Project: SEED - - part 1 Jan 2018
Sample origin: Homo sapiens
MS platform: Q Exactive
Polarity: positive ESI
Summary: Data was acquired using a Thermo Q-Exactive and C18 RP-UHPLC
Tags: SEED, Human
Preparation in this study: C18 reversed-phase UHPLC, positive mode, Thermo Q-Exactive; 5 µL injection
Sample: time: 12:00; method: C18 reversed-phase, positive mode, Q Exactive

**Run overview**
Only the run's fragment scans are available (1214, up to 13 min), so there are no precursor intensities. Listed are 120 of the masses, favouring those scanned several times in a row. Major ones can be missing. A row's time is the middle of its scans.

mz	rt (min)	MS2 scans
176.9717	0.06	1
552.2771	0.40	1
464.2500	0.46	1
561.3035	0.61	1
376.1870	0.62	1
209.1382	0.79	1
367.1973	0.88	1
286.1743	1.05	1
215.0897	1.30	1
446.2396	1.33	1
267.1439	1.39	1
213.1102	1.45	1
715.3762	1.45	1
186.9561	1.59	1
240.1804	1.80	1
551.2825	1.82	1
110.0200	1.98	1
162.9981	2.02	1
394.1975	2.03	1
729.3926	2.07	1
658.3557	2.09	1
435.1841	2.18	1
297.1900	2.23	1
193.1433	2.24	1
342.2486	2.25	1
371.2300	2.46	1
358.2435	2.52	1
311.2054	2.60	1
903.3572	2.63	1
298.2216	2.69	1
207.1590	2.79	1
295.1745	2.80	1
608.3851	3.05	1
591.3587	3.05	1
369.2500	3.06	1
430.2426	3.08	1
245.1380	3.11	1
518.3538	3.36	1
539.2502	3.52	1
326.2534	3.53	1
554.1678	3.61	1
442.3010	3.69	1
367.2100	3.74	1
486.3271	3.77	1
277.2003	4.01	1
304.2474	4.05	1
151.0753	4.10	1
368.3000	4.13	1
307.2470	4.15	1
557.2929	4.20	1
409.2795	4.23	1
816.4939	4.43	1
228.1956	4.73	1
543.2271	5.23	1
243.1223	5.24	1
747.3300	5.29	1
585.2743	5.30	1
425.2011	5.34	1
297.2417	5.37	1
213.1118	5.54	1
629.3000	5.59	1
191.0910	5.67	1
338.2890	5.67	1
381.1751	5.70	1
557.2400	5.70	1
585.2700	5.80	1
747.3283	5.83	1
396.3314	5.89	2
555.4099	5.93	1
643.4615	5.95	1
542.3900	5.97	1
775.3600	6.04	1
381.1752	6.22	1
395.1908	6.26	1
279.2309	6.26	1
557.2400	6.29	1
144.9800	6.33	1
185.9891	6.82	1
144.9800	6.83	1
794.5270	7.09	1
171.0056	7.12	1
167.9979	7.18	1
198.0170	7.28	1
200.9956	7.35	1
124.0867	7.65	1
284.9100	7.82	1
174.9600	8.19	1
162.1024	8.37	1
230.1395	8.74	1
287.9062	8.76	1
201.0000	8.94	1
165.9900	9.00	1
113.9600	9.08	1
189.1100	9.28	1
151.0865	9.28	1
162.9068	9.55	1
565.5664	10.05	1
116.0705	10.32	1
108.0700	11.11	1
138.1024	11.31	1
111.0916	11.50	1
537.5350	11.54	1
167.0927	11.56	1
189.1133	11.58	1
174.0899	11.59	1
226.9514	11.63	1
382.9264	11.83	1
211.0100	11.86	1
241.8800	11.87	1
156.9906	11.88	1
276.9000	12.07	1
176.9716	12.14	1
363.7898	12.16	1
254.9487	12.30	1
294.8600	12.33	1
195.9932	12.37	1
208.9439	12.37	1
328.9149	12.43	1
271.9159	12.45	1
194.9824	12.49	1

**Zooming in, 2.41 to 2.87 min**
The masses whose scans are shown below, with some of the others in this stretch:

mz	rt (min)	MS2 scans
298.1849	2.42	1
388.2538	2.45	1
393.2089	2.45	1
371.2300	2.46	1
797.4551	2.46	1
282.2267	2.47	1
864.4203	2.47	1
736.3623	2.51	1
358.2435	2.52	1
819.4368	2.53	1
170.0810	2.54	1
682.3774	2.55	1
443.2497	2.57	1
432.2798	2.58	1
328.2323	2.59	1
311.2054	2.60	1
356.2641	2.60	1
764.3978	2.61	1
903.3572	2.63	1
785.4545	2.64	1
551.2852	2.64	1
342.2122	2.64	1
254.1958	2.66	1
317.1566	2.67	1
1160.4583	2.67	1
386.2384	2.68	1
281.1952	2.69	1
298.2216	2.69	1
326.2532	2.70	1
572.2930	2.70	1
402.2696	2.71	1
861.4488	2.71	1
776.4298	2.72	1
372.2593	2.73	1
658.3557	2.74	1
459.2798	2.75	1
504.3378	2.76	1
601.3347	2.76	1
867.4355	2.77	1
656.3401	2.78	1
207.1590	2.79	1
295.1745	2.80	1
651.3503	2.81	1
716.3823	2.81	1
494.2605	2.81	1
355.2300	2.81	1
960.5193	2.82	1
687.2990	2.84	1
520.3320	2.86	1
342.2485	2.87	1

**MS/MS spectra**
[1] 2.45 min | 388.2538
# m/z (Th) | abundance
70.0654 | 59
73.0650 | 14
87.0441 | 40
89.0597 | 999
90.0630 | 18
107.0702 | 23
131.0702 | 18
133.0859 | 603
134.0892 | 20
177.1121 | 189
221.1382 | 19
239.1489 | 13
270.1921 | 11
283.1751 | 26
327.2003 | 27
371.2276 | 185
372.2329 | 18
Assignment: [M+NH4]+ of C16H34O9: Octaethylene glycol, OCCOCCOCCOCCOCCOCCOCCOCCO. Confidence 0.90.
Structure candidates for C16H34O9 [M+NH4]+, most likely first:
Octaethylene glycol, OCCOCCOCCOCCOCCOCCOCCOCCO (0.90)
something else (0.10)
Peak formulas, by exact mass:
89.0597 C4H9O2+ from *CCOCCO
133.0859 C6H13O3+ from *CCOCCOCCO
177.1121 C8H17O4+ from *CCOCCOCCOCCO
371.2276 C16H35O9+ (loss of NH3)

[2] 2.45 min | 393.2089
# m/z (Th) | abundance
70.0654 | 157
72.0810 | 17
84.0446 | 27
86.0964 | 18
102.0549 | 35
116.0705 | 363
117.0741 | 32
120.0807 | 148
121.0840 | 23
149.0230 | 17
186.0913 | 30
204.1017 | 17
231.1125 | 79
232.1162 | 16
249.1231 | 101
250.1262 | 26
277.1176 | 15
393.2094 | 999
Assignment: Comes out with scan 1, and the two masses fit one molecule, C16H34O9, as [M+NH4]+ there and [M+Na]+ here. From this scan alone: Small ions: 120.0807 C8H10N+, 116.0705 C5H10NO2+, 102.0549 C4H8NO2+, 86.0964 C5H12N+, 84.0446 C4H6NO+, 70.0654 C4H8N+.

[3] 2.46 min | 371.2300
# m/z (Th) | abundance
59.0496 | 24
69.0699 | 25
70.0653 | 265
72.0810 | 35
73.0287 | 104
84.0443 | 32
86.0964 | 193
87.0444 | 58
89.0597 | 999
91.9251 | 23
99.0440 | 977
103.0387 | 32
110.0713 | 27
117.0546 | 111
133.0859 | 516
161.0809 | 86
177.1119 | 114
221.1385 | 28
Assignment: Small ions: 133.0859 C6H13O3+, 117.0546 C5H9O3+, 99.0440 C5H7O2+, 89.0597 C4H9O2+, 87.0444 C4H7O2+, 86.0964 C5H12N+, 73.0287 C3H5O2+, 70.0653 C4H8N+.

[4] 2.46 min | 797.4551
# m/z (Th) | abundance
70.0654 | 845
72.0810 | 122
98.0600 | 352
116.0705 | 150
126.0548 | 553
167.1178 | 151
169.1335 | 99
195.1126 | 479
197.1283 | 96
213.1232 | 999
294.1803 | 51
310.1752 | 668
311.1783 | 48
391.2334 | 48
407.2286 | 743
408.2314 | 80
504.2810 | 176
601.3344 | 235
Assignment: Ion C40H61N8O9+, likely [M+H]+ of C40H60N8O9; structure open. Confidence 0.83.
Peak formulas, by exact mass:
70.0654 C4H8N+
72.0810 C4H10N+
98.0600 C5H8NO+
116.0705 C5H10NO2+
126.0548 C6H8NO2+
167.1178 C9H15N2O+
169.1335 C9H17N2O+
195.1126 C10H15N2O2+
197.1283 C10H17N2O2+
213.1232 C10H17N2O3+
294.1803 C15H24N3O3+
310.1752 C15H24N3O4+
504.2810 C25H38N5O6+

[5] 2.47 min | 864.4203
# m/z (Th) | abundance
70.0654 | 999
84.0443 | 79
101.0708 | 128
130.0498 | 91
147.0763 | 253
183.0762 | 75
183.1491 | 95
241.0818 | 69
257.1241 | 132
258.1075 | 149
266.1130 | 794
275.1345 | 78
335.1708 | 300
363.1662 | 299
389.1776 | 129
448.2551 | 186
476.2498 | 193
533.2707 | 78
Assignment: Best ion formula, uncertain: C37H58N11O13+. Confidence 0.60.
Peak formulas, by exact mass:
70.0654 C4H8N+
84.0443 C4H6NO+
101.0708 C4H9N2O+
130.0498 C5H8NO3+
147.0763 C5H11N2O3+
183.0762 C8H11N2O3+
183.1491 C10H19N2O+
241.0818 C10H13N2O5+
258.1075 C10H16N3O5+
266.1130 C12H16N3O4+
275.1345 C10H19N4O5+

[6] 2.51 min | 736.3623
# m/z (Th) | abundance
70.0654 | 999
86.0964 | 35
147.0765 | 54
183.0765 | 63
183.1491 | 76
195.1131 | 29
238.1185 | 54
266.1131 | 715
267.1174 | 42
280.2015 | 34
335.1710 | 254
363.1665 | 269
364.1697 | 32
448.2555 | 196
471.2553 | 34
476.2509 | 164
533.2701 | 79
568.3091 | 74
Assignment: Ion C32H50N9O11+, likely [M+H]+ of C32H49N9O11; structure open. Confidence 0.83. Likely class: Polypeptides.
Peak formulas, by exact mass:
70.0654 C4H8N+
147.0765 C5H11N2O3+
183.0765 C8H11N2O3+
183.1491 C10H19N2O+
238.1185 C11H16N3O3+
266.1131 C12H16N3O4+

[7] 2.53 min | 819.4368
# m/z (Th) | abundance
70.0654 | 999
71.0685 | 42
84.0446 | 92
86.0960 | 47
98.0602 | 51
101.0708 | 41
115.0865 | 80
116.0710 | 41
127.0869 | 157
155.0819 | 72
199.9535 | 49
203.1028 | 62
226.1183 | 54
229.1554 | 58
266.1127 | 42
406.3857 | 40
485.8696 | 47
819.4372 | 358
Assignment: Appears at about the same time as scan 4, and the two masses fit one molecule, C40H60N8O9, as [M+H]+ there and [M+Na]+ here. So this ion is probably C40H60N8NaO9+.
Peak formulas, by exact mass:
70.0654 C4H8N+
84.0446 C4H6NO+
86.0960 C5H12N+
98.0602 C5H8NO+
101.0708 C4H9N2O+
115.0865 C5H11N2O+
116.0710 C5H10NO2+
127.0869 C6H11N2O+
155.0819 C7H11N2O2+
203.1028 C8H15N2O4+
226.1183 C10H16N3O3+
406.3857 C19H48N7O2+
819.4372 C40H60N8NaO9+ (precursor)

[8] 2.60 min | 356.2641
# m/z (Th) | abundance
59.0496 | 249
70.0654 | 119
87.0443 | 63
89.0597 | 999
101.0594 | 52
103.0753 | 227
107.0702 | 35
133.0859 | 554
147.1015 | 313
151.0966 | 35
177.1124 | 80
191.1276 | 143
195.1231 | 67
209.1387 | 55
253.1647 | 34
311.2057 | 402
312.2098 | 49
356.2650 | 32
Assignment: Best ion formula, uncertain: C16H38NO7+. Confidence 0.70. Likely class: Organooxygen compounds.
Peak formulas, by exact mass:
59.0496 C3H7O+
87.0443 C4H7O2+
89.0597 C4H9O2+
101.0594 C5H9O2+
103.0753 C5H11O2+
133.0859 C6H13O3+
147.1015 C7H15O3+
177.1124 C8H17O4+
191.1276 C9H19O4+
195.1231 C8H19O5+
209.1387 C9H21O5+
311.2057 C14H31O7+ (loss of C2H7N)
356.2650 C16H38NO7+ (precursor)

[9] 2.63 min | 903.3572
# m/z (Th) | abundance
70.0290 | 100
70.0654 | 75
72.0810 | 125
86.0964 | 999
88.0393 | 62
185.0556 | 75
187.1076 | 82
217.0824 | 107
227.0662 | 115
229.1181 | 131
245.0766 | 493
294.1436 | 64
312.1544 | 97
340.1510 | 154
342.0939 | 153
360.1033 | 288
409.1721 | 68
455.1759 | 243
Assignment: Small ions: 88.0393 C3H6NO2+, 86.0964 C5H12N+, 72.0810 C4H10N+, 70.0654 C4H8N+, 70.0290 C3H4NO+.

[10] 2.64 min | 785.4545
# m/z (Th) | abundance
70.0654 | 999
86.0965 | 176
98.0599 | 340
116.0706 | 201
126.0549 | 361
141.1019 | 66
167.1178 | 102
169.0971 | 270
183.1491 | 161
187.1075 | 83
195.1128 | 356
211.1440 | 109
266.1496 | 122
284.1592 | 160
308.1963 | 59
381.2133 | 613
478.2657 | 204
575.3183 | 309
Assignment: Ion C39H61N8O9+, likely [M+H]+ of C39H60N8O9; structure open. Confidence 0.76.
Peak formulas, by exact mass:
70.0654 C4H8N+
86.0965 C5H12N+
98.0599 C5H8NO+
116.0706 C5H10NO2+
126.0549 C6H8NO2+
141.1019 C7H13N2O+
167.1178 C9H15N2O+
169.0971 C8H13N2O2+
183.1491 C10H19N2O+
187.1075 C8H15N2O3+
195.1128 C10H15N2O2+
211.1440 C11H19N2O2+
266.1496 C13H20N3O3+
308.1963 C16H26N3O3+
478.2657 C23H36N5O6+
575.3183 C28H43N6O7+

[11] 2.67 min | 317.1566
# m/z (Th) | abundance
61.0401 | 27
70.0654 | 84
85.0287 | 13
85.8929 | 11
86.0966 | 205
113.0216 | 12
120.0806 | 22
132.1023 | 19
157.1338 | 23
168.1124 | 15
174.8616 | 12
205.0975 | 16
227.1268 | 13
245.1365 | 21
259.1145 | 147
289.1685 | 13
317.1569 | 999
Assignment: Formula candidates: C11H21N6O5+ 0.22. Small ions: 168.1124 C8H14N3O+, 120.0806 C8H10N+, 86.0966 C5H12N+, 85.0287 C4H5O2+, 70.0654 C4H8N+.

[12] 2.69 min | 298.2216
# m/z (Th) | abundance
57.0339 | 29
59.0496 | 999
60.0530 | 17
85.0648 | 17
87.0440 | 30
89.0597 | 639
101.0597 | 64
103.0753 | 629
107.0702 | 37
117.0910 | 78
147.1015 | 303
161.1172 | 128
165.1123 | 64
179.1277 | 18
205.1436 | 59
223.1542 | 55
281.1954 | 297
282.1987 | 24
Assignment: Ion C13H32NO6+, likely [M+NH4]+ of C13H28O6; structure open. Confidence 1.00.
Structure candidates for C13H28O6 [M+NH4]+, most likely first:
COCCOCCCOCCOCCOCCOC (in silico) (0.09)
OCCCOCCCOCCCOCCOCCO (in silico) (0.03)
something else (0.88)
Peak formulas, by exact mass:
59.0496 C3H7O+
89.0597 C4H9O2+
101.0597 C5H9O2+
103.0753 C5H11O2+
117.0910 C6H13O2+
147.1015 C7H15O3+
161.1172 C8H17O3+
165.1123 C7H17O4+
205.1436 C10H21O4+
223.1542 C10H23O5+ (loss of C3H9NO)
281.1954 C13H29O6+ (loss of NH3)

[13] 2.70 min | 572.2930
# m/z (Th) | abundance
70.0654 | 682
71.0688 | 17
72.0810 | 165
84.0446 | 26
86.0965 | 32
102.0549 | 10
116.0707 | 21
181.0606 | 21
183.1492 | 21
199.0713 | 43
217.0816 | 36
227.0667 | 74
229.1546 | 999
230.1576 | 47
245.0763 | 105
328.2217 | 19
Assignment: The ion is C25H42N5O10+. Confidence 0.99.
Peak formulas, by exact mass:
70.0654 C4H8N+
72.0810 C4H10N+
199.0713 C8H11N2O4+
227.0667 C9H11N2O5+
229.1546 C11H21N2O3+
245.0763 C9H13N2O6+

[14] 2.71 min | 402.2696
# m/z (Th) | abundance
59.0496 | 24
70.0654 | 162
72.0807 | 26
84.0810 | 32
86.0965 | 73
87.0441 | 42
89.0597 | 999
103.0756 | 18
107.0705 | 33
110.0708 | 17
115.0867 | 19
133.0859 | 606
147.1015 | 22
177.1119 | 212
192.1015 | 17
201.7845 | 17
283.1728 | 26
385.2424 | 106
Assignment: Ion C17H40NO9+, likely [M+NH4]+ of C17H36O9; structure open. Confidence 0.96.
Structure candidates for C17H36O9 [M+NH4]+, most likely first:
COCCOCCOCCOCCOCCOCCOCCOCCO (0.23)
OCCOCCOCCOCCCOCCOCCOCCOCCO (in silico) (0.06)
OCCOCCOCCCOCCOCCOCCOCCOCCO (in silico) (0.03)
something else (0.68)
Peak formulas, by exact mass:
87.0441 C4H7O2+
89.0597 C4H9O2+
133.0859 C6H13O3+
177.1119 C8H17O4+
385.2424 C17H37O9+ (loss of NH3)

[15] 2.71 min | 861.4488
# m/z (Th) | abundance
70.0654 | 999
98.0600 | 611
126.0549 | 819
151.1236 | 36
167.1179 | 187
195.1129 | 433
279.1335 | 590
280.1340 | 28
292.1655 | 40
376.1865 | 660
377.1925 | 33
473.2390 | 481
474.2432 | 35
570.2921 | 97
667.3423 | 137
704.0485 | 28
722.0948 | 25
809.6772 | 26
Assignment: Ion C44H61N8O10+, likely [M+H]+ of C44H60N8O10; structure open. Confidence 0.92.
Structure candidates for C44H60N8O10 [M+H]+, most likely first:
O=C(O)C(Cc1ccc(O)cc1)NC(=O)C1CCCN1C(=O)C1CCCN1C(=O)C1CCCN1C(=O)C1CCCN1C(=O)C1CCCN1C(=O)C1CCCN1C(=O)C1CCCN1 (in silico) (0.22)
something else (0.78)
Peak formulas, by exact mass:
70.0654 C4H8N+
98.0600 C5H8NO+
126.0549 C6H8NO2+
167.1179 C9H15N2O+
195.1129 C10H15N2O2+
279.1335 C14H19N2O4+
570.2921 C29H40N5O7+

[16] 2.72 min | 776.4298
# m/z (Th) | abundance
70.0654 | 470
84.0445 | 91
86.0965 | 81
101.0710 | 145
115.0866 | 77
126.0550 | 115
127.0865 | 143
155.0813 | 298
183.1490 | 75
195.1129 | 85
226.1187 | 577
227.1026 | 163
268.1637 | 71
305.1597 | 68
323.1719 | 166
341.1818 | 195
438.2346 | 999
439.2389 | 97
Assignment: Small ions: 155.0813 C7H11N2O2+, 127.0865 C6H11N2O+, 126.0550 C6H8NO2+, 115.0866 C5H11N2O+, 101.0710 C4H9N2O+, 86.0965 C5H12N+, 84.0445 C4H6NO+, 70.0654 C4H8N+.

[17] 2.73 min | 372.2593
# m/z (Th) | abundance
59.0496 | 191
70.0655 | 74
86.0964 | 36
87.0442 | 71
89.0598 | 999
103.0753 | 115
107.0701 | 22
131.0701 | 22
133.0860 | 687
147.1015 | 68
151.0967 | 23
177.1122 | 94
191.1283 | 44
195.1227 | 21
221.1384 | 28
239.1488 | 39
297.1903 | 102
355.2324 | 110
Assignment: Ion C16H38NO8+, likely [M+NH4]+ of C16H34O8; structure open. Confidence 1.00.
Structure candidates for C16H34O8 [M+NH4]+, most likely first:
COCCOCCOCCOCCOCCOCCOCCOC (0.08)
CC(O)COC(C)COCCOCCOCCOCCOCCO (in silico) (0.06)
OCCCOCCOCCOCCOCCOCCOCCCO (0.04)
something else (0.82)
Peak formulas, by exact mass:
59.0496 C3H7O+
87.0442 C4H7O2+
89.0598 C4H9O2+
103.0753 C5H11O2+
133.0860 C6H13O3+
147.1015 C7H15O3+
177.1122 C8H17O4+
191.1283 C9H19O4+
297.1903 C13H29O7+ (loss of C3H9NO)
355.2324 C16H35O8+ (loss of NH3)

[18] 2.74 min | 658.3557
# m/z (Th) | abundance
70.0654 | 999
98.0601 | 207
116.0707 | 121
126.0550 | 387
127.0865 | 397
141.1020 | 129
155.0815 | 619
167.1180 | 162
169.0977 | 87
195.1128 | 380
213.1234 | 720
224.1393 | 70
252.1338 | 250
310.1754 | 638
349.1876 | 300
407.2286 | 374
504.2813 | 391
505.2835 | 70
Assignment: Ion C32H48N7O8+, likely [M+H]+ of C32H47N7O8; structure open. Confidence 0.86. Likely class: Polypeptides.
Structure candidates for C32H47N7O8 [M+H]+, most likely first:
NCC(=O)N1CCCC1C(=O)N1CCCC1C(=O)N1CCCC1C(=O)N1CCCC1C(=O)N1CCCC1C(=O)N1CCCC1C(=O)O (in silico) (0.20)
something else (0.80)
Peak formulas, by exact mass:
70.0654 C4H8N+
98.0601 C5H8NO+
116.0707 C5H10NO2+
126.0550 C6H8NO2+
127.0865 C6H11N2O+
141.1020 C7H13N2O+
155.0815 C7H11N2O2+
167.1180 C9H15N2O+
169.0977 C8H13N2O2+
195.1128 C10H15N2O2+
213.1234 C10H17N2O3+
224.1393 C11H18N3O2+
252.1338 C12H18N3O3+
310.1754 C15H24N3O4+
349.1876 C17H25N4O4+
407.2286 C20H31N4O5+
504.2813 C25H38N5O6+

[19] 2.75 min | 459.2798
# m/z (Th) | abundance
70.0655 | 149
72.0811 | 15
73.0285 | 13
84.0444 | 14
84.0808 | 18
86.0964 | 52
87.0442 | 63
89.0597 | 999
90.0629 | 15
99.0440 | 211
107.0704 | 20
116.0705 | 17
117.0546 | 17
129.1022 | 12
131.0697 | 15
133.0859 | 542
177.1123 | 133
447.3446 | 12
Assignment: Small ions: 133.0859 C6H13O3+, 99.0440 C5H7O2+, 89.0597 C4H9O2+, 87.0442 C4H7O2+, 86.0964 C5H12N+, 70.0655 C4H8N+.

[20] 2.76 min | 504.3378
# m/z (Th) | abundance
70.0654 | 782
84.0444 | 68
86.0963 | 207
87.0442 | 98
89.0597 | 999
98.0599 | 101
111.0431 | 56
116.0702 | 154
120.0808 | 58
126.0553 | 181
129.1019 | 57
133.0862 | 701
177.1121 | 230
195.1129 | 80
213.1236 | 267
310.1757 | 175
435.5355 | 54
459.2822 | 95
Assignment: Best ion formula, uncertain: C22H50NO11+. Confidence 0.70.
Peak formulas, by exact mass:
87.0442 C4H7O2+
89.0597 C4H9O2+
111.0431 C6H7O2+
133.0862 C6H13O3+
177.1121 C8H17O4+

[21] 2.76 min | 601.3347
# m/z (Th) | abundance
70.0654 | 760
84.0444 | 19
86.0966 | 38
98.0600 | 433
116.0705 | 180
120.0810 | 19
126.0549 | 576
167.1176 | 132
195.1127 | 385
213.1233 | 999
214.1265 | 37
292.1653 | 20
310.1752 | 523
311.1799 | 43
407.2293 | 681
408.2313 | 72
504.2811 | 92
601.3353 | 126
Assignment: Ion C30H45N6O7+, likely [M+H]+ of C30H44N6O7; structure open. Confidence 0.93.
Structure candidates for C30H44N6O7 [M+H]+, most likely first:
O=C(O)C1CCCN1C(=O)C1CCCN1C(=O)C1CCCN1C(=O)C1CCCN1C(=O)C1CCCN1C(=O)C1CCCN1 (0.58)
something else (0.42)
Peak formulas, by exact mass:
70.0654 C4H8N+
98.0600 C5H8NO+
116.0705 C5H10NO2+
126.0549 C6H8NO2+
167.1176 C9H15N2O+
195.1127 C10H15N2O2+
213.1233 C10H17N2O3+
310.1752 C15H24N3O4+
407.2293 C20H31N4O5+
504.2811 C25H38N5O6+ (loss of C5H7NO)
601.3353 C30H45N6O7+ (precursor)

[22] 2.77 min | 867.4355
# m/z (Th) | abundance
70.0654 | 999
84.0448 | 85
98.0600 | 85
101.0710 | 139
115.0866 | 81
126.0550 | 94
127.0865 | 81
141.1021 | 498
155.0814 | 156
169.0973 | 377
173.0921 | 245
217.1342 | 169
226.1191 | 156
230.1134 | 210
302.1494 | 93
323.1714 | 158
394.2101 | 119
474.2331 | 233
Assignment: Ion C41H59N10O11+, likely [M+H]+ of C41H58N10O11; structure open. Confidence 0.85.
Peak formulas, by exact mass:
70.0654 C4H8N+
84.0448 C4H6NO+
98.0600 C5H8NO+
101.0710 C4H9N2O+
115.0866 C5H11N2O+
126.0550 C6H8NO2+
127.0865 C6H11N2O+
141.1021 C7H13N2O+
155.0814 C7H11N2O2+
169.0973 C8H13N2O2+
173.0921 C7H13N2O3+
217.1342 C13H17N2O+
226.1191 C10H16N3O3+
230.1134 C9H16N3O4+
302.1494 C16H20N3O3+

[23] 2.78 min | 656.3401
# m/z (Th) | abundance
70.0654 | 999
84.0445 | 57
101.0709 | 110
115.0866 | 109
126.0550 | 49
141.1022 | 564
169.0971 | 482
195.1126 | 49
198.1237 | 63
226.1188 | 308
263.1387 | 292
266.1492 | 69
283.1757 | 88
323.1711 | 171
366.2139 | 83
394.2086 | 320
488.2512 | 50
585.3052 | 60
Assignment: Ion C32H46N7O8+, likely [M+H]+ of C32H45N7O8; structure open. Confidence 0.99.
Structure candidates for C32H45N7O8 [M+H]+, most likely first:
CC(N)C(=O)N1CCCC1C(=O)N1CCCC1C(=O)NC(CCC(N)=O)C(=O)N1CCCC1C(=O)NC(Cc1ccccc1)C(=O)O (in silico) (0.22)
something else (0.78)
Peak formulas, by exact mass:
70.0654 C4H8N+
84.0445 C4H6NO+
101.0709 C4H9N2O+
115.0866 C5H11N2O+
126.0550 C6H8NO2+
141.1022 C7H13N2O+
169.0971 C8H13N2O2+
195.1126 C10H15N2O2+
198.1237 C9H16N3O2+
226.1188 C10H16N3O3+
263.1387 C14H19N2O3+
266.1492 C13H20N3O3+
394.2086 C18H28N5O5+
488.2512 C24H34N5O6+

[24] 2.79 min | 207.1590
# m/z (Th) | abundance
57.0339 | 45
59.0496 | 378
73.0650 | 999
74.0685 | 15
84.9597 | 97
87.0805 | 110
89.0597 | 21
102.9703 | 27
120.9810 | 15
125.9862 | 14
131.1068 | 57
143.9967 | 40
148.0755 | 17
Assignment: Ion C10H23O4+, likely [M+H]+ of C10H22O4; structure open. Confidence 0.99. Likely class: Organooxygen compounds.
Structure candidates for C10H22O4 [M+H]+, most likely first:
3-[3-(3-methoxypropoxy)propoxy]propan-1-ol, COCCCOCCCOCCCO (0.18)
COCC(C)OCC(C)OCC(C)O (0.12)
something else (0.70)
Peak formulas, by exact mass:
57.0339 C3H5O+
59.0496 C3H7O+
73.0650 C4H9O+
87.0805 C5H11O+
131.1068 C7H15O2+ (loss of C3H8O2)

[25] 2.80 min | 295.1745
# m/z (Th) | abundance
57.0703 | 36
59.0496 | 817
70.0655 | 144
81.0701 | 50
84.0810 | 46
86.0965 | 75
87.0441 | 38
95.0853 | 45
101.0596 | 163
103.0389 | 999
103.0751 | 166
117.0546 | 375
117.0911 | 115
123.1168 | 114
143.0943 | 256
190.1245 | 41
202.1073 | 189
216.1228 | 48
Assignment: Small ions: 123.1168 C9H15+, 117.0911 C6H13O2+, 117.0546 C5H9O3+, 103.0389 C4H7O3+, 101.0596 C5H9O2+, 86.0965 C5H12N+, 81.0701 C6H9+, 70.0655 C4H8N+, 59.0496 C3H7O+.

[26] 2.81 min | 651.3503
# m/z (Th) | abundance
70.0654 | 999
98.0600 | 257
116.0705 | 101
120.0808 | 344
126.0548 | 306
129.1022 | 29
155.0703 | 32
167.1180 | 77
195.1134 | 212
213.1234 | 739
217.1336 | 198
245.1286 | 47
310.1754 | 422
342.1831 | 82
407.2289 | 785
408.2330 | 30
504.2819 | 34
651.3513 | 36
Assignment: Ion C34H47N6O7+, likely [M+H]+ of C34H46N6O7; structure open. Confidence 0.99. Likely class: Polypeptides.
Structure candidates for C34H46N6O7 [M+H]+, most likely first:
NC(Cc1ccccc1)C(=O)N1CCCC1C(=O)N1CCCC1C(=O)N1CCCC1C(=O)N1CCCC1C(=O)N1CCCC1C(=O)O (in silico) (0.15)
something else (0.85)
Peak formulas, by exact mass:
70.0654 C4H8N+
98.0600 C5H8NO+
116.0705 C5H10NO2+
120.0808 C8H10N+
126.0548 C6H8NO2+
167.1180 C9H15N2O+
195.1134 C10H15N2O2+
213.1234 C10H17N2O3+
217.1336 C13H17N2O+
245.1286 C14H17N2O2+
310.1754 C15H24N3O4+
407.2289 C20H31N4O5+
651.3513 C34H47N6O7+ (precursor)

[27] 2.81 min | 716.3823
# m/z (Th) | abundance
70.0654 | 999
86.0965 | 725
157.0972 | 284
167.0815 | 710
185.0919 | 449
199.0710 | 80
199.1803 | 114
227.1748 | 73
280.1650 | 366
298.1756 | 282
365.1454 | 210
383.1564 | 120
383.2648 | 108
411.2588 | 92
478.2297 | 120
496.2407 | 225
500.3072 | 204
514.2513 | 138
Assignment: Ion C31H54N7O12+, likely [M+H]+ of C31H53N7O12; structure open. Confidence 0.98.
Peak formulas, by exact mass:
70.0654 C4H8N+
86.0965 C5H12N+
157.0972 C7H13N2O2+
167.0815 C8H11N2O2+
185.0919 C8H13N2O3+
199.0710 C8H11N2O4+
199.1803 C11H23N2O+
227.1748 C12H23N2O2+
280.1650 C14H22N3O3+
298.1756 C14H24N3O4+
514.2513 C22H36N5O9+

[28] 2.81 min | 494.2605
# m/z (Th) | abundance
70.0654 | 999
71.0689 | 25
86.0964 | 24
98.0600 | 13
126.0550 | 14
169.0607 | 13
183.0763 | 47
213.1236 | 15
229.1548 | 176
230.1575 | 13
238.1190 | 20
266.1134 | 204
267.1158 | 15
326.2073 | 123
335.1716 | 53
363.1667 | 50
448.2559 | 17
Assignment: Ion C23H36N5O7+, likely [M+H]+ of C23H35N5O7; structure open. Confidence 0.98.
Peak formulas, by exact mass:
70.0654 C4H8N+
183.0763 C8H11N2O3+
229.1548 C11H21N2O3+
266.1134 C12H16N3O4+
326.2073 C16H28N3O4+
335.1716 C16H23N4O4+
363.1667 C17H23N4O5+

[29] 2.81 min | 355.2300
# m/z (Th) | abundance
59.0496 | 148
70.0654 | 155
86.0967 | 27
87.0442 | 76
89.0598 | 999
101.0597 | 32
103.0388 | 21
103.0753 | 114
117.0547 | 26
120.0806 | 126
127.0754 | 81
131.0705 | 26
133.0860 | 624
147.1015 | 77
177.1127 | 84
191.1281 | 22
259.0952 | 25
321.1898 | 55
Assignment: Small ions: 147.1015 C7H15O3+, 133.0860 C6H13O3+, 127.0754 C7H11O2+, 120.0806 C8H10N+, 103.0753 C5H11O2+, 89.0598 C4H9O2+, 87.0442 C4H7O2+, 70.0654 C4H8N+, 59.0496 C3H7O+.

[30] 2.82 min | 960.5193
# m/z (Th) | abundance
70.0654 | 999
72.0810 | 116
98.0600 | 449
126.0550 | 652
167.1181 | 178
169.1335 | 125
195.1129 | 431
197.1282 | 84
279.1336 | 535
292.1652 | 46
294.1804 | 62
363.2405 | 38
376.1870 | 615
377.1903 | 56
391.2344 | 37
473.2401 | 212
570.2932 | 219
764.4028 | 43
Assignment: Best ion formula, uncertain: C49H70N9O11+. Confidence 0.58.
Peak formulas, by exact mass:
70.0654 C4H8N+
72.0810 C4H10N+
98.0600 C5H8NO+
126.0550 C6H8NO2+
167.1181 C9H15N2O+
169.1335 C9H17N2O+
195.1129 C10H15N2O2+
197.1282 C10H17N2O2+
279.1336 C14H19N2O4+
292.1652 C15H22N3O3+
294.1804 C15H24N3O3+

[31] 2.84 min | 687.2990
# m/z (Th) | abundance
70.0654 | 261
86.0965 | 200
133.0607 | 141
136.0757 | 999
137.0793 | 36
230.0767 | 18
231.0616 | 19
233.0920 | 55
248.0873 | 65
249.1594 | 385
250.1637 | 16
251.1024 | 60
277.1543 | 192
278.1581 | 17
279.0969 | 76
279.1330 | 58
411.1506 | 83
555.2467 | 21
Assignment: Ion C32H43N6O11+, likely [M+H]+ of C32H42N6O11; structure open. Confidence 1.00.
Peak formulas, by exact mass:
70.0654 C4H8N+
86.0965 C5H12N+
133.0607 C4H9N2O3+
136.0757 C8H10NO+
233.0920 C12H13N2O3+
248.0873 C8H14N3O6+
249.1594 C14H21N2O2+
251.1024 C12H15N2O4+
277.1543 C15H21N2O3+
279.0969 C13H15N2O5+
279.1330 C14H19N2O4+
411.1506 C17H23N4O8+

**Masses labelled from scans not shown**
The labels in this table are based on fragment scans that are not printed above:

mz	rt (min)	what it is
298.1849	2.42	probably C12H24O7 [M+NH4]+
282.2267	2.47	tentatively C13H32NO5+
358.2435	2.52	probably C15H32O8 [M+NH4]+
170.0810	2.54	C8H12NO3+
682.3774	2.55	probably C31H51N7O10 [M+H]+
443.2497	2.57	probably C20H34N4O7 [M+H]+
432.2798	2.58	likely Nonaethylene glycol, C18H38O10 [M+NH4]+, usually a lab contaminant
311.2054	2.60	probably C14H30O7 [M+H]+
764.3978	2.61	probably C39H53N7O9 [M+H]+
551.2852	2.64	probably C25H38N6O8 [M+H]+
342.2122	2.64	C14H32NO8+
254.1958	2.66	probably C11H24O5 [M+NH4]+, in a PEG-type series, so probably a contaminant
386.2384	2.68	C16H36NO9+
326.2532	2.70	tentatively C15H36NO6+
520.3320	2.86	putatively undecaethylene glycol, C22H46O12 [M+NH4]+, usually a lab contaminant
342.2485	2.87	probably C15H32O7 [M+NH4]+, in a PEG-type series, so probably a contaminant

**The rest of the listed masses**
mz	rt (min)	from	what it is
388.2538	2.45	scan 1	Octaethylene glycol, C16H34O9 [M+NH4]+, usually a lab contaminant
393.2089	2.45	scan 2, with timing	probably [M+Na]+ of the molecule that gives 388.2538 (Octaethylene glycol), usually a lab contaminant
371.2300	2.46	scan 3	unlabelled
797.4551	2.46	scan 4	probably C40H60N8O9 [M+H]+
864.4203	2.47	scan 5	tentatively C37H58N11O13+
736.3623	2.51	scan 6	probably C32H49N9O11 [M+H]+
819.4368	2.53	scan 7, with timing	probably [M+Na]+ of the molecule that gives 797.4551 (C40H60N8O9)
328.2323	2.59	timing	probably [M+NH4]+ of the molecule that gives 311.2054 (C14H30O7)
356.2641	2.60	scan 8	tentatively C16H38NO7+
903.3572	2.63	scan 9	unlabelled
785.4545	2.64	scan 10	probably C39H60N8O9 [M+H]+
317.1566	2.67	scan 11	unlabelled
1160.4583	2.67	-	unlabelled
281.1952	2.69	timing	probably [M+H]+ of the molecule that gives 298.2216 (C13H28O6), in a PEG-type series, so probably a contaminant
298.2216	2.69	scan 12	probably C13H28O6 [M+NH4]+, in a PEG-type series, so probably a contaminant
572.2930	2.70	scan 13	C25H42N5O10+
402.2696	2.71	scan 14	probably C17H36O9 [M+NH4]+
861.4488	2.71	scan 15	probably C44H60N8O10 [M+H]+
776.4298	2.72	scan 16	unlabelled
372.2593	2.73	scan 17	probably C16H34O8 [M+NH4]+, in a PEG-type series, so probably a contaminant
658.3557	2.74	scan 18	probably C32H47N7O8 [M+H]+
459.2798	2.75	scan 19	unlabelled
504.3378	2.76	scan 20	tentatively C22H50NO11+, in a PEG-type series, so probably a contaminant
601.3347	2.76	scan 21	probably C30H44N6O7 [M+H]+
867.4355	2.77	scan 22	probably C41H58N10O11 [M+H]+
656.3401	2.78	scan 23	probably C32H45N7O8 [M+H]+
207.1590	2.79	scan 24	probably C10H22O4 [M+H]+
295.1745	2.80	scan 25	unlabelled
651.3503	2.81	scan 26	probably C34H46N6O7 [M+H]+
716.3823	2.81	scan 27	probably C31H53N7O12 [M+H]+
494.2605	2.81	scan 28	probably C23H35N5O7 [M+H]+
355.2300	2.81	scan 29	unlabelled
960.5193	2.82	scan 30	tentatively C49H70N9O11+
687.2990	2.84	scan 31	probably C32H42N6O11 [M+H]+

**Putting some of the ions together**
- At 2.45 min, 2 masses probably come from one molecule, Octaethylene glycol (C16H34O9), usually a lab contaminant: 388.2538 [M+NH4]+ and 393.2089 [M+Na]+.
- At 2.46 min, 2 masses probably come from one molecule, C40H60N8O9: 797.4551 [M+H]+ and 819.4368 [M+Na]+.
- At 2.60 min, 2 masses probably come from one molecule, C14H30O7: 311.2054 [M+H]+ and 328.2323 [M+NH4]+.
- At 2.69 min, 2 masses probably come from one molecule, C13H28O6, in a PEG-type series, so probably a contaminant: 298.2216 [M+NH4]+ and 281.1952 [M+H]+.